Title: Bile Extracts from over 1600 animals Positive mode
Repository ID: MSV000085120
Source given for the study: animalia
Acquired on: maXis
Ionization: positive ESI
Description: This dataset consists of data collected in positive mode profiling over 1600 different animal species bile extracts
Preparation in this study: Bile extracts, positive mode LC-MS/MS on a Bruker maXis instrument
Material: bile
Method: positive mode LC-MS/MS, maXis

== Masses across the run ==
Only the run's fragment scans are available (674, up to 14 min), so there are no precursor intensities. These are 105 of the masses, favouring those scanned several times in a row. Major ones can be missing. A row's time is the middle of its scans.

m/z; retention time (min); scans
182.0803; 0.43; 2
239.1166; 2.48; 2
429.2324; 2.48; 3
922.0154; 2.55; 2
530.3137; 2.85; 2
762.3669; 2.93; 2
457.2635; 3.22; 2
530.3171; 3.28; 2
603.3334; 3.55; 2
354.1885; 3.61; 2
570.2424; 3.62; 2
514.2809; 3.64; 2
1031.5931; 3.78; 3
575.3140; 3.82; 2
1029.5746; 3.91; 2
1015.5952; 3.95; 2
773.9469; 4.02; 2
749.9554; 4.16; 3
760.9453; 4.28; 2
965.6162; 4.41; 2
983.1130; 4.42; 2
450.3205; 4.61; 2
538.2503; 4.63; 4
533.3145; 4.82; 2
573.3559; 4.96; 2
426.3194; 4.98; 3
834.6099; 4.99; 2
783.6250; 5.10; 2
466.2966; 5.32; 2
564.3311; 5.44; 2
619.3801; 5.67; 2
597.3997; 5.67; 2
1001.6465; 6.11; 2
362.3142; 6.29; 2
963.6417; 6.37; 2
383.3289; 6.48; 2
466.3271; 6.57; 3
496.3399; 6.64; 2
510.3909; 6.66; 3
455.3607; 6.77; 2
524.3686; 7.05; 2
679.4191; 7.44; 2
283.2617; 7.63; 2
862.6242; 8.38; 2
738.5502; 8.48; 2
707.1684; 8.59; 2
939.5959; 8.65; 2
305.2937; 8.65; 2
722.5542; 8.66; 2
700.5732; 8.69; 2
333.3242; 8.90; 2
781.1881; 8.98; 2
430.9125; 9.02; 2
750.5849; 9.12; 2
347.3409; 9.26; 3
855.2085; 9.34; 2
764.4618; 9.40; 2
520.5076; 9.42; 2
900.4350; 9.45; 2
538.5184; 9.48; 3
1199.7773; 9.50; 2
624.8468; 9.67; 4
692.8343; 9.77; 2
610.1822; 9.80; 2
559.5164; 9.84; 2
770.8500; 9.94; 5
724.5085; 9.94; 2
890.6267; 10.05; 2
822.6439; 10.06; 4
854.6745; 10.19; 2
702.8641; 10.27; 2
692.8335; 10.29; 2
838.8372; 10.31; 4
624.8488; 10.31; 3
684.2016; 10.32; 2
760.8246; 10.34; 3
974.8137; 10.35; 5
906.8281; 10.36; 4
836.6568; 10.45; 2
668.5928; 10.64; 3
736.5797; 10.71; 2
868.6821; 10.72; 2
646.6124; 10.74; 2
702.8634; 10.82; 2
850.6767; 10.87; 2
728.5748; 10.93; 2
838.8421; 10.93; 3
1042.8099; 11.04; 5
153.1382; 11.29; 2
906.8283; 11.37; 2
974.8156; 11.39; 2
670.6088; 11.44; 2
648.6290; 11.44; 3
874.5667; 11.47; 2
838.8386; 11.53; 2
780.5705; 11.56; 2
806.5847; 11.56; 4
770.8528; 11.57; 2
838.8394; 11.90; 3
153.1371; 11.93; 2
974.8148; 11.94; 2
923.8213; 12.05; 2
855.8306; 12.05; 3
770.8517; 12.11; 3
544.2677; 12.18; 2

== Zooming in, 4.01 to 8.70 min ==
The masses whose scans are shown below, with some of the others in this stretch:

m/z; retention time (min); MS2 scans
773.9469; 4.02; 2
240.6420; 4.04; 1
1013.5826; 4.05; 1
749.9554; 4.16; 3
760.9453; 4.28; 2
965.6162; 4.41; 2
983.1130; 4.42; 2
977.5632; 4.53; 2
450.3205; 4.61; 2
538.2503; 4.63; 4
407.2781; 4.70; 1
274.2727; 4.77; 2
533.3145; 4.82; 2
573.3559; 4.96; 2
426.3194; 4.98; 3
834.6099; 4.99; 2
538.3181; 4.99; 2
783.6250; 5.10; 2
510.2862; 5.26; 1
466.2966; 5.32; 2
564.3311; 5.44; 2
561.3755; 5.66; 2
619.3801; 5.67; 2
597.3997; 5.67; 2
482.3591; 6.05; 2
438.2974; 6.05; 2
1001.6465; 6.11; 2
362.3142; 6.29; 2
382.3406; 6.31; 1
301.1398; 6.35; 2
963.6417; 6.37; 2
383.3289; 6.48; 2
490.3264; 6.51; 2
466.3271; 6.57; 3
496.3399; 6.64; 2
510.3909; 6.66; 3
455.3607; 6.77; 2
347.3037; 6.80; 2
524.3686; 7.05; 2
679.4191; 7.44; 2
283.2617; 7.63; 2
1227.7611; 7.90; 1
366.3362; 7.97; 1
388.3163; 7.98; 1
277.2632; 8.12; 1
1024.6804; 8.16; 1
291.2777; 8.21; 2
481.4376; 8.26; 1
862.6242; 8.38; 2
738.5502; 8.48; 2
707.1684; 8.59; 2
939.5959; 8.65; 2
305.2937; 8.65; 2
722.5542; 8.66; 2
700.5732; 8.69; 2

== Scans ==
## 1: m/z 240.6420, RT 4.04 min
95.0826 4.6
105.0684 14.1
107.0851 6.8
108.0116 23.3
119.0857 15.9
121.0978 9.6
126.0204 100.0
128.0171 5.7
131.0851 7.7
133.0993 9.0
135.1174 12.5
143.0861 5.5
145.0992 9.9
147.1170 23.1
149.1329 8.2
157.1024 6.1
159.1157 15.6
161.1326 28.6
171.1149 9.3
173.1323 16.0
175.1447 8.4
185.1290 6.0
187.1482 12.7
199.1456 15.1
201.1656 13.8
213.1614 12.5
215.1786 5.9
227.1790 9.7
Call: Formula: undetermined. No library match.

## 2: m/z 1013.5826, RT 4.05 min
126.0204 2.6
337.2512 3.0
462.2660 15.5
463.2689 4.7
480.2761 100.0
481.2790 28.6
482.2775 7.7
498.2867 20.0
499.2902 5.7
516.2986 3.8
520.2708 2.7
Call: Tentative composition C52H89N2O13S2+. Another ion of the same compound would help confirm this. (p = 0.78)

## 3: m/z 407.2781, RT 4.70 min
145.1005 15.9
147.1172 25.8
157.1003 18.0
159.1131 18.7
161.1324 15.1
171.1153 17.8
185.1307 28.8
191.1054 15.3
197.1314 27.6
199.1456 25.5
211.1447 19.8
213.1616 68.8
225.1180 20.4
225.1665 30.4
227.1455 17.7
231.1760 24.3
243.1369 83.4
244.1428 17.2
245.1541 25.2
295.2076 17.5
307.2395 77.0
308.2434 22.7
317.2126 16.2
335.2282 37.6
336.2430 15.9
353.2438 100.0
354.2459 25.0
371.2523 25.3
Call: Precursor loses 3 H2O to 353.2438. Likely 3-alpha-7-beta-12-keto, CC(CCC(=O)O)C1CCC2C3C(O)CC4CC(O)CCC4(C)C3CC(=O)C12C (C24H38O5, [M+H]+). (p = 0.78).
Structure candidates for C24H38O5 [M+H]+, most likely first:
  3-alpha-7-beta-12-keto, CC(CCC(=O)O)C1CCC2C3C(O)CC4CC(O)CCC4(C)C3CC(=O)C12C: 0.78
  CC(CCC(=O)O)C1CC(=O)C2C3CCC4CC(O)CCC4(C)C3CC(O)C12C: 0.03
  other: 0.19

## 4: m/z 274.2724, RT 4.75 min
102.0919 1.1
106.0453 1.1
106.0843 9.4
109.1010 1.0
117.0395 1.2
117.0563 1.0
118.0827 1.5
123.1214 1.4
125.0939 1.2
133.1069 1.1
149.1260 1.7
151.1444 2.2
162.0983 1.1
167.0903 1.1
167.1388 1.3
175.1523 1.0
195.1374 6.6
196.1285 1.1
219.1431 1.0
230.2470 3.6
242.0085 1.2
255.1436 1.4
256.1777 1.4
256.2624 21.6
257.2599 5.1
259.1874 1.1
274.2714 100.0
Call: Precursor loses H2O to 256.2624. Assigned product ions: 256.2624 C16H34NO+, 230.2470 C14H32NO+, 106.0843 C4H12NO2+. Likely formula C16H35NO2 ([M+H]+, ion C16H36NO2+). (p = 0.84).
Structure candidates, most likely first:
  Palmitic acid, CCCCCCCCCCCCCCCC(=O)O as [M+NH4]+: 0.08
  Lauryldiethanolamine, CCCCCCCCCCCCN(CCO)CCO as [M+H]+: 0.03
  other: 0.89

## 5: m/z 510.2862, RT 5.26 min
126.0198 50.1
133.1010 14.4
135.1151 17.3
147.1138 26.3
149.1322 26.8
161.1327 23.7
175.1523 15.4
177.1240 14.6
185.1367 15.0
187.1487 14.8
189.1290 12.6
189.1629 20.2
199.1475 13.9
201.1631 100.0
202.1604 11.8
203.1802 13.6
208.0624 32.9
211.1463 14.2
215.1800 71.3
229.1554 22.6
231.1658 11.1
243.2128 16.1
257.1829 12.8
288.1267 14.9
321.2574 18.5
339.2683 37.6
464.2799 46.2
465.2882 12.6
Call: Peaks explained: 464.2799 C26H42NO4S+, 201.1631 C15H21+, 126.0198 C2H8NO3S+. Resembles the [M+H-H2O]+ spectrum of Taurodeoxycholic acid (CC(CCC(=O)NCCS(=O)(=O)O)C1CCC2C3CCC4CC(O)CCC4(C)C3CC(O)C12C, m/z 482.2935); the precursor differs by +CO. (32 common, 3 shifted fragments) Ion formula C27H44NO6S+. The formula is firmer than the structure.

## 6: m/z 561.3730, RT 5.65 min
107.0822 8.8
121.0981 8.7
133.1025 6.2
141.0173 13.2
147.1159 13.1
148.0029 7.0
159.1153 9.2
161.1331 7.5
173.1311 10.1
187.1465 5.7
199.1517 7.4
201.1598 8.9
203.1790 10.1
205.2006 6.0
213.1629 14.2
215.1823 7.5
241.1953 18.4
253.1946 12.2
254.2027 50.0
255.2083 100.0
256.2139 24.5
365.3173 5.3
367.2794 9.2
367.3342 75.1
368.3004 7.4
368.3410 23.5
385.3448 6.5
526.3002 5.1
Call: Peaks explained: 367.3342 C27H43+, 255.2083 C19H27+. Tentative composition C33H53O7+. (p = 0.66).
Structure candidates for C33H52O7 [M+H]+, most likely first:
  Vitamin D3 glucosiduronate, C=C1CCC(OC2OC(C(=O)O)C(O)C(O)C2O)CC1=CC=C1CCCC2(C)C1CCC2C(C)CCCC(C)C: 0.30
  other: 0.70

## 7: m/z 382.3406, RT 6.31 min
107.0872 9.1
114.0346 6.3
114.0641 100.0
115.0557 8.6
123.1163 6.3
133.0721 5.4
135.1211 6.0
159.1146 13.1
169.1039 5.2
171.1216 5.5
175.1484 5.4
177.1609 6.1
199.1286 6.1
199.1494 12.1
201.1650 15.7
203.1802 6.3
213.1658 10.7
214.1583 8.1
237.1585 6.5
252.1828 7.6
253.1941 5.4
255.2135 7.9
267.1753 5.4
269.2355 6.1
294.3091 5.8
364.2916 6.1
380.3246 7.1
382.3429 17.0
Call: Small ions: 114.0641 C4H8N3O+. Ranked ion formulas (unconfirmed): C22H44N3O2+, score 0.18. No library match.

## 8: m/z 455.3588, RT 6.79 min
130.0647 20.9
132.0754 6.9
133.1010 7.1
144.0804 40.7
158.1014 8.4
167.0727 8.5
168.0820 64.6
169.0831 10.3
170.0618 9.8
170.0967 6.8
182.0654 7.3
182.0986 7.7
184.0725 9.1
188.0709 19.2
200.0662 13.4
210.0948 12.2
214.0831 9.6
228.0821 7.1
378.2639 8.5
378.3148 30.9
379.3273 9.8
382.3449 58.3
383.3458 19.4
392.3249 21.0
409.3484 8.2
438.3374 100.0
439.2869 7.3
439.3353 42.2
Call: Fragment formulas: 438.3374 C29H44NO2+, 382.3449 C27H44N+, 144.0804 C10H10N+. Likely formula C29H46N2O2 ([M+H]+, ion C29H47N2O2+). (p = 0.93).
Structure candidates for C29H46N2O2 [M+H]+, most likely first:
  CCCCCCCCCCCCCCCCCC1NC(C(=O)O)Cc2c1[nH]c1ccccc21 (in silico): 0.20
  other: 0.80

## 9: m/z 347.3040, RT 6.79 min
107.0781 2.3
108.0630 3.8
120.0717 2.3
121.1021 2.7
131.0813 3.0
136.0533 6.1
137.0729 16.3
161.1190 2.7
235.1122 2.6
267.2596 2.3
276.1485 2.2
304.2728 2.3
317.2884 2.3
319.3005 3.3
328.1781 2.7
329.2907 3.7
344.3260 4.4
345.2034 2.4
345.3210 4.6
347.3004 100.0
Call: Precursor loses H2O to 329.2907. Small ions: 121.1021 C9H13+. Formula: undetermined. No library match.

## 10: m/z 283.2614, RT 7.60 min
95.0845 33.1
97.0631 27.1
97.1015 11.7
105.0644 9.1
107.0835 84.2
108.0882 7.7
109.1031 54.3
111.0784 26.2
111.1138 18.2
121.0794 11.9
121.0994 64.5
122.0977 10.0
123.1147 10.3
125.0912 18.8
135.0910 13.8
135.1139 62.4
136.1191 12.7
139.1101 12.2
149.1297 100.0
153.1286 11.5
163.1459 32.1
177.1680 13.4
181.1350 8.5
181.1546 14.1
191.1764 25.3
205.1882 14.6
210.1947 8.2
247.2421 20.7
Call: Precursor loses 2 H2O to 247.2421. Composition C18H35O2+; not identified further. This scan alone may not settle the call. Some main peaks are unassigned, so the spectrum may be mixed.

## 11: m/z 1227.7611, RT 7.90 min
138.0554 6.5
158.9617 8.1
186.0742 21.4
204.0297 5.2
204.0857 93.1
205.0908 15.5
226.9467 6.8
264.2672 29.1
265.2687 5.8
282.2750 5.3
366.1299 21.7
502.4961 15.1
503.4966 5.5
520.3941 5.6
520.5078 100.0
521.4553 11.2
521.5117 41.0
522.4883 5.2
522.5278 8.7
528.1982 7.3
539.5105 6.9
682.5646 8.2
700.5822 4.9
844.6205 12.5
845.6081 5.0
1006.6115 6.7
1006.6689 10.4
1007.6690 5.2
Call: Peaks explained: 264.2672 C18H34N+, 204.0857 C8H14NO5+, 186.0742 C8H12NO4+. Composition C60H111N2O23+; not identified further. (p = 0.92) Likely class: Sphingolipids.

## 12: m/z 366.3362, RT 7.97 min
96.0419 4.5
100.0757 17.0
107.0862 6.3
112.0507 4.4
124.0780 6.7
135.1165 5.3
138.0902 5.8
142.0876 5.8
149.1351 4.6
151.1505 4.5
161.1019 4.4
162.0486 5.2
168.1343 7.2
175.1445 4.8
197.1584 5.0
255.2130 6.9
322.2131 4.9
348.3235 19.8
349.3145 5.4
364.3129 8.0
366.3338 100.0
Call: Precursor loses H2O to 348.3235. Peaks explained: 348.3235 C23H42NO+, 107.0862 C8H11+, 100.0757 C5H10NO+. Tentative composition C23H44NO2+.

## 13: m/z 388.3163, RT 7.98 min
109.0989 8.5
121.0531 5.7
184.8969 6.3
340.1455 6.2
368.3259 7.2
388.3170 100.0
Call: Tentative composition C23H43NNaO2+. Another ion of the same compound would help confirm this.

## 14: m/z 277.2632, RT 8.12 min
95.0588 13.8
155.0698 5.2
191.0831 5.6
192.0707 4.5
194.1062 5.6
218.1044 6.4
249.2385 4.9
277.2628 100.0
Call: Tentative composition C18H33N2+. This scan alone may not settle the call.

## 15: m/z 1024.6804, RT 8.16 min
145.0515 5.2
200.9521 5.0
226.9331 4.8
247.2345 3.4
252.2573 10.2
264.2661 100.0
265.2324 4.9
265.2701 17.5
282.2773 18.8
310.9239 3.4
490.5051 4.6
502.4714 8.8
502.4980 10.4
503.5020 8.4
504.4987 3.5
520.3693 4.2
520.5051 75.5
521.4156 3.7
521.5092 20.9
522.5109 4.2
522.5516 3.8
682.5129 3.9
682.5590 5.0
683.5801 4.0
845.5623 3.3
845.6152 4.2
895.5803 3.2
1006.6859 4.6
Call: Assigned ions: 282.2773 C18H36NO+, 264.2661 C18H34N+. Likely formula C52H97NO18 ([M+H]+, ion C52H98NO18+). (p = 0.94).
Structure candidates for C52H97NO18 [M+H]+, most likely first:
  CCCCCCCCCCCCCC=CC(O)C(COC1OC(CO)C(OC2OC(CO)C(OC3OC(CO)C(O)C(O)C3O)C(O)C2O)C(O)C1O)NC(=O)CCCCCCCCCCCCCCC: 0.20
  iGb3Cer d18:1/16:0, CCCCCCCCCCCCCC=CC(O)C(COC1OC(CO)C(OC2OC(CO)C(O)C(OC3OC(CO)C(O)C(O)C3O)C2O)C(O)C1O)NC(=O)CCCCCCCCCCCCCCC: 0.10
  CCCCCCCCCCCCCC=CC(O)C(COC1OC(COC2OC(COC3OC(CO)C(O)C(O)C3O)C(O)C(O)C2O)C(O)C(O)C1O)NC(=O)CCCCCCCCCCCCCCC: 0.06
  other: 0.64

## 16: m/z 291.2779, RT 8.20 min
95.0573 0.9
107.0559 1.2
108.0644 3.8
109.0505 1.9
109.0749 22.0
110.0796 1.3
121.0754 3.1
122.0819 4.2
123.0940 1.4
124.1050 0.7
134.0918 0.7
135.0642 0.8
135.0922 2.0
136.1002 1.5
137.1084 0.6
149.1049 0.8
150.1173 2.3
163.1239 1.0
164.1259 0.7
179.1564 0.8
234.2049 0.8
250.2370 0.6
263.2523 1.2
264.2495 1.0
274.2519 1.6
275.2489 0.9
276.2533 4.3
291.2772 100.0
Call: Fragments: 274.2519 C19H32N+, 135.0922 C8H11N2+, 121.0754 C7H9N2+, 109.0749 C6H9N2+. Composition C19H35N2+; not identified further. (p = 0.99)

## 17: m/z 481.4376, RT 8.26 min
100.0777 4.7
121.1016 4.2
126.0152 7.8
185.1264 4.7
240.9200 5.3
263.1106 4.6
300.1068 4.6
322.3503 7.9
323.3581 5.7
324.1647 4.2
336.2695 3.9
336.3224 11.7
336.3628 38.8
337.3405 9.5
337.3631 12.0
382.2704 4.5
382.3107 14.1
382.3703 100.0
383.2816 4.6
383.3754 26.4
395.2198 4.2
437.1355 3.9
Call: Ranked ion formulas (unconfirmed): C29H57N2O3+, score 0.14. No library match.

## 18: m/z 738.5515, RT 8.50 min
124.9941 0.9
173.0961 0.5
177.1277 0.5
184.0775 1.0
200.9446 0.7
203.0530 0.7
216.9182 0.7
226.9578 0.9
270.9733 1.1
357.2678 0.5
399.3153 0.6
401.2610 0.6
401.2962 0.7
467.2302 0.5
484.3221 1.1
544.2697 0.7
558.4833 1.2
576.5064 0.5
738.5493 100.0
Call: Precursor loses C6H12O6 to 558.4833. A weak lead: HexCer 34:1;O3, C40H77NO9, [M+Na]+. Another ion of the same compound would help confirm this. (p = 0.64)

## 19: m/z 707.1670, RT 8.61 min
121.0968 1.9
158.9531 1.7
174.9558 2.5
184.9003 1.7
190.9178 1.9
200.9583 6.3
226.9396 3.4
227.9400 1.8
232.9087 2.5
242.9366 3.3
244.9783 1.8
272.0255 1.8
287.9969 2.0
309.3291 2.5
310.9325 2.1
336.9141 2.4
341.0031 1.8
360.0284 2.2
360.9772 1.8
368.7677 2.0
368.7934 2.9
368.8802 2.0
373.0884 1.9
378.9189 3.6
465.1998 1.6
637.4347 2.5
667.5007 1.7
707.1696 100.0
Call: Reads as siloxane background ion. This scan alone may not settle the call. (p = 0.93)

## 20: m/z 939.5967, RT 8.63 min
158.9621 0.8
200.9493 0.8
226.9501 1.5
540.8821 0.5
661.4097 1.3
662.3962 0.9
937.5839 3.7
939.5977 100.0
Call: Tentative composition C51H88O13P+. This scan alone may not settle the call.

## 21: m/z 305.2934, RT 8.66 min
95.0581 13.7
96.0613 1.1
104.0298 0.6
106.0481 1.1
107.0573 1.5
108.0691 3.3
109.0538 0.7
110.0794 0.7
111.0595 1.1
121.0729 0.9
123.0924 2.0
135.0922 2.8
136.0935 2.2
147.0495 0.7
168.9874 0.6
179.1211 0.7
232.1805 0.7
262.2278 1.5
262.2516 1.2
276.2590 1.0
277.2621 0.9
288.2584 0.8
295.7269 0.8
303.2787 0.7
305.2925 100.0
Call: Tentative composition C20H37N2+. This scan alone may not settle the call.

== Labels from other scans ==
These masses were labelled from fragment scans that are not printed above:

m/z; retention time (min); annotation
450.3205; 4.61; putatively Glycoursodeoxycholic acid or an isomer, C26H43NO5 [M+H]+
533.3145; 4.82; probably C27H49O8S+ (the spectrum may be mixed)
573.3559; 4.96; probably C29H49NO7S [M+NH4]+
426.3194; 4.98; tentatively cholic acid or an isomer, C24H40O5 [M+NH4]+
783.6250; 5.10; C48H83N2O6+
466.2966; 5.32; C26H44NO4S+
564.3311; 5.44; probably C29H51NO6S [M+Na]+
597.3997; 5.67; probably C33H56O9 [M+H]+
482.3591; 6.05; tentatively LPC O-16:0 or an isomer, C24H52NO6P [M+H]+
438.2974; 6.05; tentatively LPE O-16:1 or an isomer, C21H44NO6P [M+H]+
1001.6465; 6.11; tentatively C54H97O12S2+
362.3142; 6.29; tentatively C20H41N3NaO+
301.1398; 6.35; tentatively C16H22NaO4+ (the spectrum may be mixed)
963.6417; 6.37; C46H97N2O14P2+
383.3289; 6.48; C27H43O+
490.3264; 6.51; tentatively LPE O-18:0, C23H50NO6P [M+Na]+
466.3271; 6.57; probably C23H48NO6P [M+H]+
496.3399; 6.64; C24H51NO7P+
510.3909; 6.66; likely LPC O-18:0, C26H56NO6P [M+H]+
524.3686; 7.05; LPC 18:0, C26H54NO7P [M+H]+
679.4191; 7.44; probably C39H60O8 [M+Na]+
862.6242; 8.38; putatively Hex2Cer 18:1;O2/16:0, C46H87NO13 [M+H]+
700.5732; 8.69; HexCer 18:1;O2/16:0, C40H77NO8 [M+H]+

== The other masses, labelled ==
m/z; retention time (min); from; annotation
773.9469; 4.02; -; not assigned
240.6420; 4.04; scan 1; not assigned
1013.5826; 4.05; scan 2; tentatively C52H89N2O13S2+
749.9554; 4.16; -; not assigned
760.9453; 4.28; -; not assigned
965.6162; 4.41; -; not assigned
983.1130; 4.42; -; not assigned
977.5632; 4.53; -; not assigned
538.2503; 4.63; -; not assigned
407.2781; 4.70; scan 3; likely 3-alpha-7-beta-12-keto, C24H38O5 [M+H]+
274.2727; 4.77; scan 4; probably C16H35NO2 [M+H]+
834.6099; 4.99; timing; probably [2M+NH4]+ of the molecule that gives 426.3194 (tentatively cholic acid or an isomer)
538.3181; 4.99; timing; probably [M+H-H2O]+ of the molecule that gives 573.3559 (C29H49NO7S)
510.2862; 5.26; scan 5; C27H44NO6S+
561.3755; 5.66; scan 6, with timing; probably [M+H-2H2O]+ of the molecule that gives 597.3997 (C33H56O9)
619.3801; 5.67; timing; probably [M+Na]+ of the molecule that gives 597.3997 (C33H56O9)
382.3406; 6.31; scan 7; not assigned
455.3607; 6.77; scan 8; probably C29H46N2O2 [M+H]+
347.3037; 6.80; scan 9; not assigned
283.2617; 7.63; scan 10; probably C18H35O2+ (the spectrum may be mixed)
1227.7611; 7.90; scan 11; C60H111N2O23+
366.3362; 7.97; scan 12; tentatively C23H44NO2+
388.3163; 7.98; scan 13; tentatively C23H43NNaO2+
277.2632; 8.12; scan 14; tentatively C18H33N2+
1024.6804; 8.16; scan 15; probably C52H97NO18 [M+H]+
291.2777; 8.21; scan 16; C19H35N2+
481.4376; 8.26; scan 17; not assigned
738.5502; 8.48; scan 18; tentatively HexCer 34:1;O3, C40H77NO9 [M+Na]+
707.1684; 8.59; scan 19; probably a siloxane background ion
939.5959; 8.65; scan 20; tentatively C51H88O13P+
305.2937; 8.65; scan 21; tentatively C20H37N2+
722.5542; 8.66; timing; probably [M+Na]+ of the molecule that gives 700.5732 (HexCer 18:1;O2/16:0)

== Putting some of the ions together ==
- At 4.96 min, 2 masses probably come from one molecule, C29H49NO7S: 573.3559 [M+NH4]+ and 538.3181 [M+H-H2O]+.
- At 4.98 min, 2 masses probably come from one molecule, tentatively cholic acid or an isomer (C24H40O5): 426.3194 [M+NH4]+ and 834.6099 [2M+NH4]+.
- At 5.67 min, 3 masses probably come from one molecule, C33H56O9: 597.3997 [M+H]+, 619.3801 [M+Na]+ and 561.3755 [M+H-2H2O]+.
- At 8.69 min, 2 masses probably come from one molecule, HexCer 18:1;O2/16:0 (C40H77NO8): 700.5732 [M+H]+ and 722.5542 [M+Na]+.